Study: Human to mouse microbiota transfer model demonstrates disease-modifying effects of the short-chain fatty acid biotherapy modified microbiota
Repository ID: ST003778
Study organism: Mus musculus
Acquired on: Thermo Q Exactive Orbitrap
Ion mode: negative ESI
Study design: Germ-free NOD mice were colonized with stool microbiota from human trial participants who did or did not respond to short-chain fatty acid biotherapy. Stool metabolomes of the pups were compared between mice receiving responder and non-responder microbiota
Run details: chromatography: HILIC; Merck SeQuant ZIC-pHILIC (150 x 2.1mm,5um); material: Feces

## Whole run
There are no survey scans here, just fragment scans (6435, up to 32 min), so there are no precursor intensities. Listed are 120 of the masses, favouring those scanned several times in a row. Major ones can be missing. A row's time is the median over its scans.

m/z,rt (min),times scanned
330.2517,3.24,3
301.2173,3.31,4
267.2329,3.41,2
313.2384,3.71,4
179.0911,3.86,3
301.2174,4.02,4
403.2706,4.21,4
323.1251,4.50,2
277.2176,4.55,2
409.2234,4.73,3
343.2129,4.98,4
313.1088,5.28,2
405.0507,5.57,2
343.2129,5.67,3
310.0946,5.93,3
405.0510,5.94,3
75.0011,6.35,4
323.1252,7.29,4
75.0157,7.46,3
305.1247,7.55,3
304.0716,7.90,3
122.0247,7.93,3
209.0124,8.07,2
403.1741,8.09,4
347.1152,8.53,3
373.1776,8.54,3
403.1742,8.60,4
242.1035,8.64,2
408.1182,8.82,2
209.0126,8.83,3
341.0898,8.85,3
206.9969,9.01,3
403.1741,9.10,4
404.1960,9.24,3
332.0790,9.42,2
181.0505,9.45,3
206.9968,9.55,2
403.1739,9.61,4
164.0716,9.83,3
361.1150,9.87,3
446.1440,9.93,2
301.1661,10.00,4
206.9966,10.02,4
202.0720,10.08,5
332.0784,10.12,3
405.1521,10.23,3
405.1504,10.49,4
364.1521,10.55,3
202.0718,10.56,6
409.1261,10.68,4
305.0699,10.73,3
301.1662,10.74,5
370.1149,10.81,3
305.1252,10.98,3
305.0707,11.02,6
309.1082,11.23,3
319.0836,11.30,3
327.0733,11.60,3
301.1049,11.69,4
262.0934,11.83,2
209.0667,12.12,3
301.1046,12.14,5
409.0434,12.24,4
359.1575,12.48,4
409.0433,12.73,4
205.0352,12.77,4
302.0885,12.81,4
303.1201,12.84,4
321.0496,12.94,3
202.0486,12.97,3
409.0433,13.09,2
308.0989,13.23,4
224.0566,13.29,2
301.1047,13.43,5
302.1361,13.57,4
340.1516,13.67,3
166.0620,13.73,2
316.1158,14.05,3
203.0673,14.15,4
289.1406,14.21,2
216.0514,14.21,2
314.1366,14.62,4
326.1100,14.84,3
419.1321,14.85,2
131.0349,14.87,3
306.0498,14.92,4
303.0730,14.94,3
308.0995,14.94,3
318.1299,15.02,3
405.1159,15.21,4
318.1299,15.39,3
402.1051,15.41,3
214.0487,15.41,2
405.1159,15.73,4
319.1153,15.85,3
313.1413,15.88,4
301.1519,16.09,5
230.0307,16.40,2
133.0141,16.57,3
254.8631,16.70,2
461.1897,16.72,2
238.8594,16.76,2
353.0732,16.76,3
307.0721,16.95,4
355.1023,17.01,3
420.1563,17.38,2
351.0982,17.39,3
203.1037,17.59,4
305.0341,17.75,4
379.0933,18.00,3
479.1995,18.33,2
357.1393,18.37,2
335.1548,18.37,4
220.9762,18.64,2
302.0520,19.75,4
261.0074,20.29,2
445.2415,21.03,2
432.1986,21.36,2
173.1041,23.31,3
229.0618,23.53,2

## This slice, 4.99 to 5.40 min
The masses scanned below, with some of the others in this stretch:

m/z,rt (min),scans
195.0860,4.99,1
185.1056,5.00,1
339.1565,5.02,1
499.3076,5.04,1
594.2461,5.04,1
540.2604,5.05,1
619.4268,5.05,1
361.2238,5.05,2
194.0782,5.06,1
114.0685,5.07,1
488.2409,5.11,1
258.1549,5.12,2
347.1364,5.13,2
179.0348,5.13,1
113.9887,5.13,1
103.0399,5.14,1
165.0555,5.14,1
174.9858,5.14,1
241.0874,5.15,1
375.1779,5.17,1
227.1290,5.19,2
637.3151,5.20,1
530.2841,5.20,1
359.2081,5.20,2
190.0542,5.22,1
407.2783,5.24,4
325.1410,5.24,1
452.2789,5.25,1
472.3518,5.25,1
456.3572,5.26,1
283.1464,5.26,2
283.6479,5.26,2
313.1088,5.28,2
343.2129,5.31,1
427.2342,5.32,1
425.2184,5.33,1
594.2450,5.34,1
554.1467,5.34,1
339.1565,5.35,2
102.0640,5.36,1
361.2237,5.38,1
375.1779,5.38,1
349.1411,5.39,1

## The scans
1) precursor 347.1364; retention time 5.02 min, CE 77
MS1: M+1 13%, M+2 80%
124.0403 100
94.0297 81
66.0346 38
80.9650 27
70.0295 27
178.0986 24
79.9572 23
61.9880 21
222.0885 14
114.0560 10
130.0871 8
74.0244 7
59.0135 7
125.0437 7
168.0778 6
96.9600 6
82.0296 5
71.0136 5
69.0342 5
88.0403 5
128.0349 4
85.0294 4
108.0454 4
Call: Fragments with one fitting formula: 168.0778 C7H10N3O2-, 130.0871 C6H12NO2-, 124.0403 C6H6NO2-, 114.0560 C5H8NO2-, 94.0297 C5H4NO-, 82.0296 C4H4NO-, 74.0244 C2H4NO2-, 70.0295 C3H4NO-, 66.0346 C4H4N-, 59.0135 C2H3O2-.

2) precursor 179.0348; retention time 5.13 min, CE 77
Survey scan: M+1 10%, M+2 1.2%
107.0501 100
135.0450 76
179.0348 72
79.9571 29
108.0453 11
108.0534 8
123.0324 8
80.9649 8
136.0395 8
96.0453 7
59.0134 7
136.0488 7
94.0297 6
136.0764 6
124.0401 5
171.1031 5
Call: Ion C9H7O4-, likely [M-H]- of C9H8O4; structure open.
Fragment ions: m/z 59.0134 C2H3O2- loss of C7H4O2; m/z 107.0501 C7H7O- loss of C2O3; m/z 135.0450 C8H7O2- loss of CO2; m/z 179.0348 precursor

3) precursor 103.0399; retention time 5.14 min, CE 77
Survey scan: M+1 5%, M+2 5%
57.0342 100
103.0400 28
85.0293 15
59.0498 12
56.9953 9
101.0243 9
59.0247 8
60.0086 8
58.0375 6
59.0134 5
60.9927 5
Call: Composition C4H7O3-; not identified further.
Fragment ions: m/z 57.0342 C3H5O- loss of CH2O2; m/z 59.0134 C2H3O2- loss of C2H4O; m/z 59.0498 C3H7O- loss of CO2; m/z 60.9927 CHO3- loss of C3H6; m/z 85.0293 C4H5O2- loss of H2O; m/z 103.0400 precursor

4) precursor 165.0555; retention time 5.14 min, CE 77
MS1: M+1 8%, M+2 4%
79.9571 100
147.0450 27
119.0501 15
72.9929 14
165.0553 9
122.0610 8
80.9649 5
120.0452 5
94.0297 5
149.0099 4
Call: Composition C9H9O3-; not identified further. Some main peaks are unassigned, so the spectrum may be mixed.

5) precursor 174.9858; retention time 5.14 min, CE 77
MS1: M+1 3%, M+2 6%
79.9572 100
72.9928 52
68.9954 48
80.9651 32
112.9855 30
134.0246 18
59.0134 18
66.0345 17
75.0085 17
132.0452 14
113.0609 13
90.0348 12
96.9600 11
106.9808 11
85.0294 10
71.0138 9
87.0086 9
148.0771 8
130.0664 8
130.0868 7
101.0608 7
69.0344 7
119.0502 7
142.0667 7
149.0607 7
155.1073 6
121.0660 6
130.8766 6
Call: Fragments with one fitting formula: 75.0085 C2H3O3-, 72.9928 C2HO3-.

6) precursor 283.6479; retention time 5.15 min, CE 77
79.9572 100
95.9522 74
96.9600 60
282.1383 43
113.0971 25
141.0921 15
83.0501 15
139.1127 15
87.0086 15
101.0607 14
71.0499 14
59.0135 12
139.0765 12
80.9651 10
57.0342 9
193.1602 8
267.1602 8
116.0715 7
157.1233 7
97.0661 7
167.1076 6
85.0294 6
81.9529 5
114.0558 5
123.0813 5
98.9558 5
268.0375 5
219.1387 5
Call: Fragments with one fitting formula: 83.0501 C5H7O-, 71.0499 C4H7O-, 59.0135 C2H3O2-, 57.0342 C3H5O-. The spectrum may be mixed.

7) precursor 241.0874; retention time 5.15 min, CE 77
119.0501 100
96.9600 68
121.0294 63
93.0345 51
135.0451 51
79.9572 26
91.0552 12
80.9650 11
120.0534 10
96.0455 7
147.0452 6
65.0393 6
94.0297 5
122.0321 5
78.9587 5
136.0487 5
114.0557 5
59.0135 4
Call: Composition C15H13O3-; not identified further.
Fragment ions: m/z 59.0135 C2H3O2- loss of C13H10O; m/z 65.0393 C5H5- loss of C10H8O3; m/z 91.0552 C7H7- loss of C8H6O3; m/z 93.0345 C6H5O- loss of C9H8O2; m/z 119.0501 C8H7O- loss of C7H6O2; m/z 121.0294 C7H5O2- loss of C8H8O; m/z 135.0451 C8H7O2- loss of C7H6O; m/z 147.0452 C9H7O2- loss of C6H6O

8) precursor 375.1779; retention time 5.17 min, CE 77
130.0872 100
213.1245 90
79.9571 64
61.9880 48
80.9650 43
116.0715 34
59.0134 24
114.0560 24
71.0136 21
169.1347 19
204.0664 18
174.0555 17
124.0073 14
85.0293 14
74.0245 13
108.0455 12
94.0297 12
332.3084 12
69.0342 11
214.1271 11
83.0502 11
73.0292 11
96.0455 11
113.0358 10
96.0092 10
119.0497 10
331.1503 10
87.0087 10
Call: Formula candidates: C17H31N2O3S2- 0.80. If C17H31N2O3S2-: fragment formulas: 331.1503 C15H27N2O2S2-, 213.1245 C10H17N2O3-, 204.0664 C11H10NO3-, 174.0555 C10H8NO2-, 169.1347 C9H17N2O-, 130.0872 C6H12NO2-, 124.0073 C2H6NO3S-, 119.0497 C8H7O-, 116.0715 C5H10NO2-, 114.0560 C5H8NO2-, 113.0358 C4H5N2O2-, 108.0455 C6H6NO-, 96.0455 C5H6NO-, 96.0092 C4H2NO2-, 94.0297 C5H4NO-, 87.0087 C3H3O3-, 85.0293 C4H5O2-, 83.0502 C5H7O-, 80.9650 HO3S-, 74.0245 C2H4NO2-, 73.0292 C3H5O2-, 71.0136 C3H3O2-, 69.0342 C4H5O-, 59.0134 C2H3O2-. The spectrum may be mixed.

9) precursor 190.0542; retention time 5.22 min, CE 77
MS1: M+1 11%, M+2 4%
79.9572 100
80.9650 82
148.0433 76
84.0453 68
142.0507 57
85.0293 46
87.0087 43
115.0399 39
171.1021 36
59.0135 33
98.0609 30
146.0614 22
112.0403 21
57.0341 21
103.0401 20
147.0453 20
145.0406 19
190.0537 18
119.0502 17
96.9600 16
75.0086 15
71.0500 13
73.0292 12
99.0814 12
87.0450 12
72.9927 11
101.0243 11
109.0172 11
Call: Composition C7H12NO3S-; not identified further.
Fragment ions: m/z 57.0341 C3H5O- loss of C4H7NO2S; m/z 59.0135 C2H3O2- loss of C5H9NOS; m/z 71.0500 C4H7O- loss of C3H5NO2S; m/z 72.9927 C2HO3- loss of C5H11NS; m/z 73.0292 C3H5O2- loss of C4H7NOS; m/z 75.0086 C2H3O3- loss of C5H9NS; m/z 80.9650 HO3S- loss of C7H11N; m/z 84.0453 C4H6NO- loss of C3H6O2S; m/z 85.0293 C4H5O2- loss of C3H7NOS; m/z 87.0087 C3H3O3- loss of C4H9NS; m/z 87.0450 C4H7O2- loss of C3H5NOS; m/z 98.0609 C5H8NO- loss of C2H4O2S; m/z 99.0814 C6H11O- loss of CHNO2S; m/z 101.0243 C4H5O3- loss of C3H7NS; m/z 103.0401 C4H7O3- loss of C3H5NS; m/z 109.0172 C5H3NO2-•; m/z 112.0403 C5H6NO2- loss of C2H6OS; m/z 115.0399 C5H7O3- loss of C2H5NS; m/z 142.0507 C6H8NO3- loss of CH4S; m/z 148.0433 C5H10NO2S- loss of C2H2O; m/z 190.0537 precursor

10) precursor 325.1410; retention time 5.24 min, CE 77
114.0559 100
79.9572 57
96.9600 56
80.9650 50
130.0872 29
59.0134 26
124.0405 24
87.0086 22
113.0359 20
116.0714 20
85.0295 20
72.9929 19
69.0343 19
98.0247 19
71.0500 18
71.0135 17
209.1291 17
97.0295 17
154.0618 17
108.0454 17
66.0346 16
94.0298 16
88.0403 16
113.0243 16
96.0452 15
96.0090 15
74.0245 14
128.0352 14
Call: Fragments with one fitting formula: 154.0618 C6H8N3O2-, 130.0872 C6H12NO2-, 128.0352 C5H6NO3-, 124.0405 C6H6NO2-, 116.0714 C5H10NO2-, 114.0559 C5H8NO2-, 113.0359 C4H5N2O2-, 113.0243 C5H5O3-, 108.0454 C6H6NO-, 98.0247 C4H4NO2-, 97.0295 C5H5O2-, 96.0452 C5H6NO-, 96.0090 C4H2NO2-, 94.0298 C5H4NO-, 88.0403 C3H6NO2-, 87.0086 C3H3O3-, 85.0295 C4H5O2-, 74.0245 C2H4NO2-, 72.9929 C2HO3-, 71.0500 C4H7O-, 71.0135 C3H3O2-, 69.0343 C4H5O-, 66.0346 C4H4N-, 59.0134 C2H3O2-. The spectrum may be mixed.

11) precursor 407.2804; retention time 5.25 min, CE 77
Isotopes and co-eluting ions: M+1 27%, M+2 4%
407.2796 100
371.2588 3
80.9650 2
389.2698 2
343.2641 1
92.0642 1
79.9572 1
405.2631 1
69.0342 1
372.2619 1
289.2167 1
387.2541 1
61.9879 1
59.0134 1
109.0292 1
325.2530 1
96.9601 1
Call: Composition C24H39O5-; not identified further. Class: Steroids and steroid derivatives.
Fragment ions: m/z 59.0134 C2H3O2-; m/z 69.0342 C4H5O-; m/z 109.0292 C6H5O2-; m/z 289.2167 C19H29O2- loss of C5H10O3; m/z 325.2530 C23H33O-; m/z 343.2641 C23H35O2- loss of CH2O2 + H2O; m/z 371.2588 C24H35O3- loss of 2 H2O; m/z 389.2698 C24H37O4- loss of H2O; m/z 407.2796 precursor

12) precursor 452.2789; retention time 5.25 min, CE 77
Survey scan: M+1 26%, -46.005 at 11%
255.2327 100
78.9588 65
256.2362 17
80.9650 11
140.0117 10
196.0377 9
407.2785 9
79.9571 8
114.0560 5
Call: LPE 16:0, C21H44NO7P, [M-H]-; lysophosphatidylethanolamine by its class-specific fragments.
Fragment ions: m/z 78.9588 O3P-; m/z 114.0560 C5H8NO2-; m/z 140.0117 C2H7NO4P-; m/z 196.0377 C5H11NO5P-; m/z 255.2327 C16H31O2- loss of C5H12NO5P

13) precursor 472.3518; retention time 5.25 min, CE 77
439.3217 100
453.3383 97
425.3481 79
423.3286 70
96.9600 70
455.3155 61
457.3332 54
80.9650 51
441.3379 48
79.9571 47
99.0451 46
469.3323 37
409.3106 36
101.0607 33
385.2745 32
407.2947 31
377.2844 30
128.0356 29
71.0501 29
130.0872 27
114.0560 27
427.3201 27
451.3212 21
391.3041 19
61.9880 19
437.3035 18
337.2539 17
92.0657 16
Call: Fragments with one fitting formula: 130.0872 C6H12NO2-, 128.0356 C5H6NO3-, 114.0560 C5H8NO2-, 101.0607 C5H9O2-, 99.0451 C5H7O2-, 71.0501 C4H7O-.

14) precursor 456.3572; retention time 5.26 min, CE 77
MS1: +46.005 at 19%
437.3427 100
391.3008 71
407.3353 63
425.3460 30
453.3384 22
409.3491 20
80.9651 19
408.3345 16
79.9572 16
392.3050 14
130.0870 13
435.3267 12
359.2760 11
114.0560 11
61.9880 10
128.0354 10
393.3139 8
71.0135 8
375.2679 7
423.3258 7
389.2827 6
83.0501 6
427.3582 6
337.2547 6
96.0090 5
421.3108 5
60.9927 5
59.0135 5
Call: Fragments with one fitting formula: 130.0870 C6H12NO2-, 128.0354 C5H6NO3-, 114.0560 C5H8NO2-, 96.0090 C4H2NO2-, 83.0501 C5H7O-, 71.0135 C3H3O2-, 59.0135 C2H3O2-.

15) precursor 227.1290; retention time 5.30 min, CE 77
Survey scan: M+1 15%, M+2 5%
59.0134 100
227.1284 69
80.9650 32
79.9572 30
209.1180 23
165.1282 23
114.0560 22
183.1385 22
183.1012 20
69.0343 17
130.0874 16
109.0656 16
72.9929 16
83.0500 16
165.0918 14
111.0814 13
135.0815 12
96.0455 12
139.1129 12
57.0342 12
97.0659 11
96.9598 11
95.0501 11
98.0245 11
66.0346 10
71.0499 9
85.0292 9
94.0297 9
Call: Ion C12H19O4-, likely [M-H]- of C12H20O4; structure open.
Fragment ions: m/z 57.0342 C3H5O- loss of C9H14O3; m/z 59.0134 C2H3O2- loss of C10H16O2; m/z 69.0343 C4H5O- loss of C8H14O3; m/z 71.0499 C4H7O- loss of C8H12O3; m/z 72.9929 C2HO3- loss of C10H18O; m/z 83.0500 C5H7O- loss of C7H12O3; m/z 85.0292 C4H5O2- loss of C8H14O2; m/z 95.0501 C6H7O- loss of C6H12O3; m/z 97.0659 C6H9O- loss of C6H10O3; m/z 109.0656 C7H9O- loss of C5H10O3; m/z 111.0814 C7H11O- loss of C5H8O3; m/z 135.0815 C9H11O- loss of C3H8O3; m/z 139.1129 C9H15O- loss of C3H4O3; m/z 165.0918 C10H13O2- loss of C2H6O2; m/z 165.1282 C11H17O- loss of CH2O3; m/z 183.1385 C11H19O2- loss of CO2; m/z 209.1180 C12H17O3- loss of H2O; m/z 227.1284 precursor

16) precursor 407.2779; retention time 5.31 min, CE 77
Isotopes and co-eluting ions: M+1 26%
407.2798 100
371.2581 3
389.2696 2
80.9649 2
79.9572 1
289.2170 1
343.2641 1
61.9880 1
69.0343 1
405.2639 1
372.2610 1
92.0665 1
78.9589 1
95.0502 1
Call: Composition C24H39O5-; not identified further. Class: Steroids and steroid derivatives.
Fragment ions: m/z 69.0343 C4H5O-; m/z 95.0502 C6H7O-; m/z 289.2170 C19H29O2- loss of C5H10O3; m/z 343.2641 C23H35O2- loss of CH2O2 + H2O; m/z 371.2581 C24H35O3- loss of 2 H2O; m/z 389.2696 C24H37O4- loss of H2O; m/z 407.2798 precursor

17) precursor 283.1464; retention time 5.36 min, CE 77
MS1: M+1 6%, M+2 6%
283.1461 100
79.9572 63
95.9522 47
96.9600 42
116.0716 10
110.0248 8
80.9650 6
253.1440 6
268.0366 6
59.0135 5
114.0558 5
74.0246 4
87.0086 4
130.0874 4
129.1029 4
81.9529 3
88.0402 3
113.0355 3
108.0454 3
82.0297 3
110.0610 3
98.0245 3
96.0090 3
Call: Fragments with one fitting formula: 130.0874 C6H12NO2-, 129.1029 C6H13N2O-, 116.0716 C5H10NO2-, 114.0558 C5H8NO2-, 110.0248 C5H4NO2-, 74.0246 C2H4NO2-, 59.0135 C2H3O2-.

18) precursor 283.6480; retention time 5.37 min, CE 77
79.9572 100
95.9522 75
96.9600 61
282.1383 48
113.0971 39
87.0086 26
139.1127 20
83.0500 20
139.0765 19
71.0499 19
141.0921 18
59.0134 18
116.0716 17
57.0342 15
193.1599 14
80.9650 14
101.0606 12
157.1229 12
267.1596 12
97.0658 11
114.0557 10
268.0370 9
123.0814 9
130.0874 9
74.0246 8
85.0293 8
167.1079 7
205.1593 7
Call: Fragments with one fitting formula: 83.0500 C5H7O-, 74.0246 C2H4NO2-, 71.0499 C4H7O-, 59.0134 C2H3O2-, 57.0342 C3H5O-. The spectrum may be mixed.

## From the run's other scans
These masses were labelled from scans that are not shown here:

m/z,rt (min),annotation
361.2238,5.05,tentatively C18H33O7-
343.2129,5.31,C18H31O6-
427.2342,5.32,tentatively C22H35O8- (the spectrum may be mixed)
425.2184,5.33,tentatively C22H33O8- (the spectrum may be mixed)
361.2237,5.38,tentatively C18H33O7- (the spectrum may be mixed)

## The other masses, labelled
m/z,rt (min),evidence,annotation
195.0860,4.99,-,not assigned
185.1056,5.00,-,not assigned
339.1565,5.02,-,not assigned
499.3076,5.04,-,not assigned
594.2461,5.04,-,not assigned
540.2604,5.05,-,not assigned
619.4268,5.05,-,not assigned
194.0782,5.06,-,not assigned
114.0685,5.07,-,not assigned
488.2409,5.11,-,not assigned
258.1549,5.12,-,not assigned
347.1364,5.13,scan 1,not assigned
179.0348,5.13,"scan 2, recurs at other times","probably C9H8O4 [M-H]- (perhaps background, or a peak's tail)"
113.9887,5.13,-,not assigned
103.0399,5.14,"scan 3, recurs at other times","C4H7O3- (perhaps background, or a peak's tail)"
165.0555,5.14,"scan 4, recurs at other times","probably C9H9O3- (the spectrum may be mixed) (perhaps background, or a peak's tail)"
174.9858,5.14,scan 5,not assigned
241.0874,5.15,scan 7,C15H13O3-
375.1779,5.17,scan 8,not assigned
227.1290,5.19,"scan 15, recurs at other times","probably C12H20O4 [M-H]- (perhaps background, or a peak's tail)"
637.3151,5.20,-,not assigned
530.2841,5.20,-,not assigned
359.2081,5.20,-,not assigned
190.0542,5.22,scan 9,C7H12NO3S-
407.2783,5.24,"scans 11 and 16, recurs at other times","C24H39O5- (perhaps background, or a peak's tail)"
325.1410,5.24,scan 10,not assigned
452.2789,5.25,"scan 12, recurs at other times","LPE 16:0, C21H44NO7P [M-H]- (perhaps background, or a peak's tail)"
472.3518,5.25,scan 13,not assigned
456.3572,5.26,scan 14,not assigned
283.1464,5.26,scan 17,not assigned
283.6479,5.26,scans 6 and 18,not assigned
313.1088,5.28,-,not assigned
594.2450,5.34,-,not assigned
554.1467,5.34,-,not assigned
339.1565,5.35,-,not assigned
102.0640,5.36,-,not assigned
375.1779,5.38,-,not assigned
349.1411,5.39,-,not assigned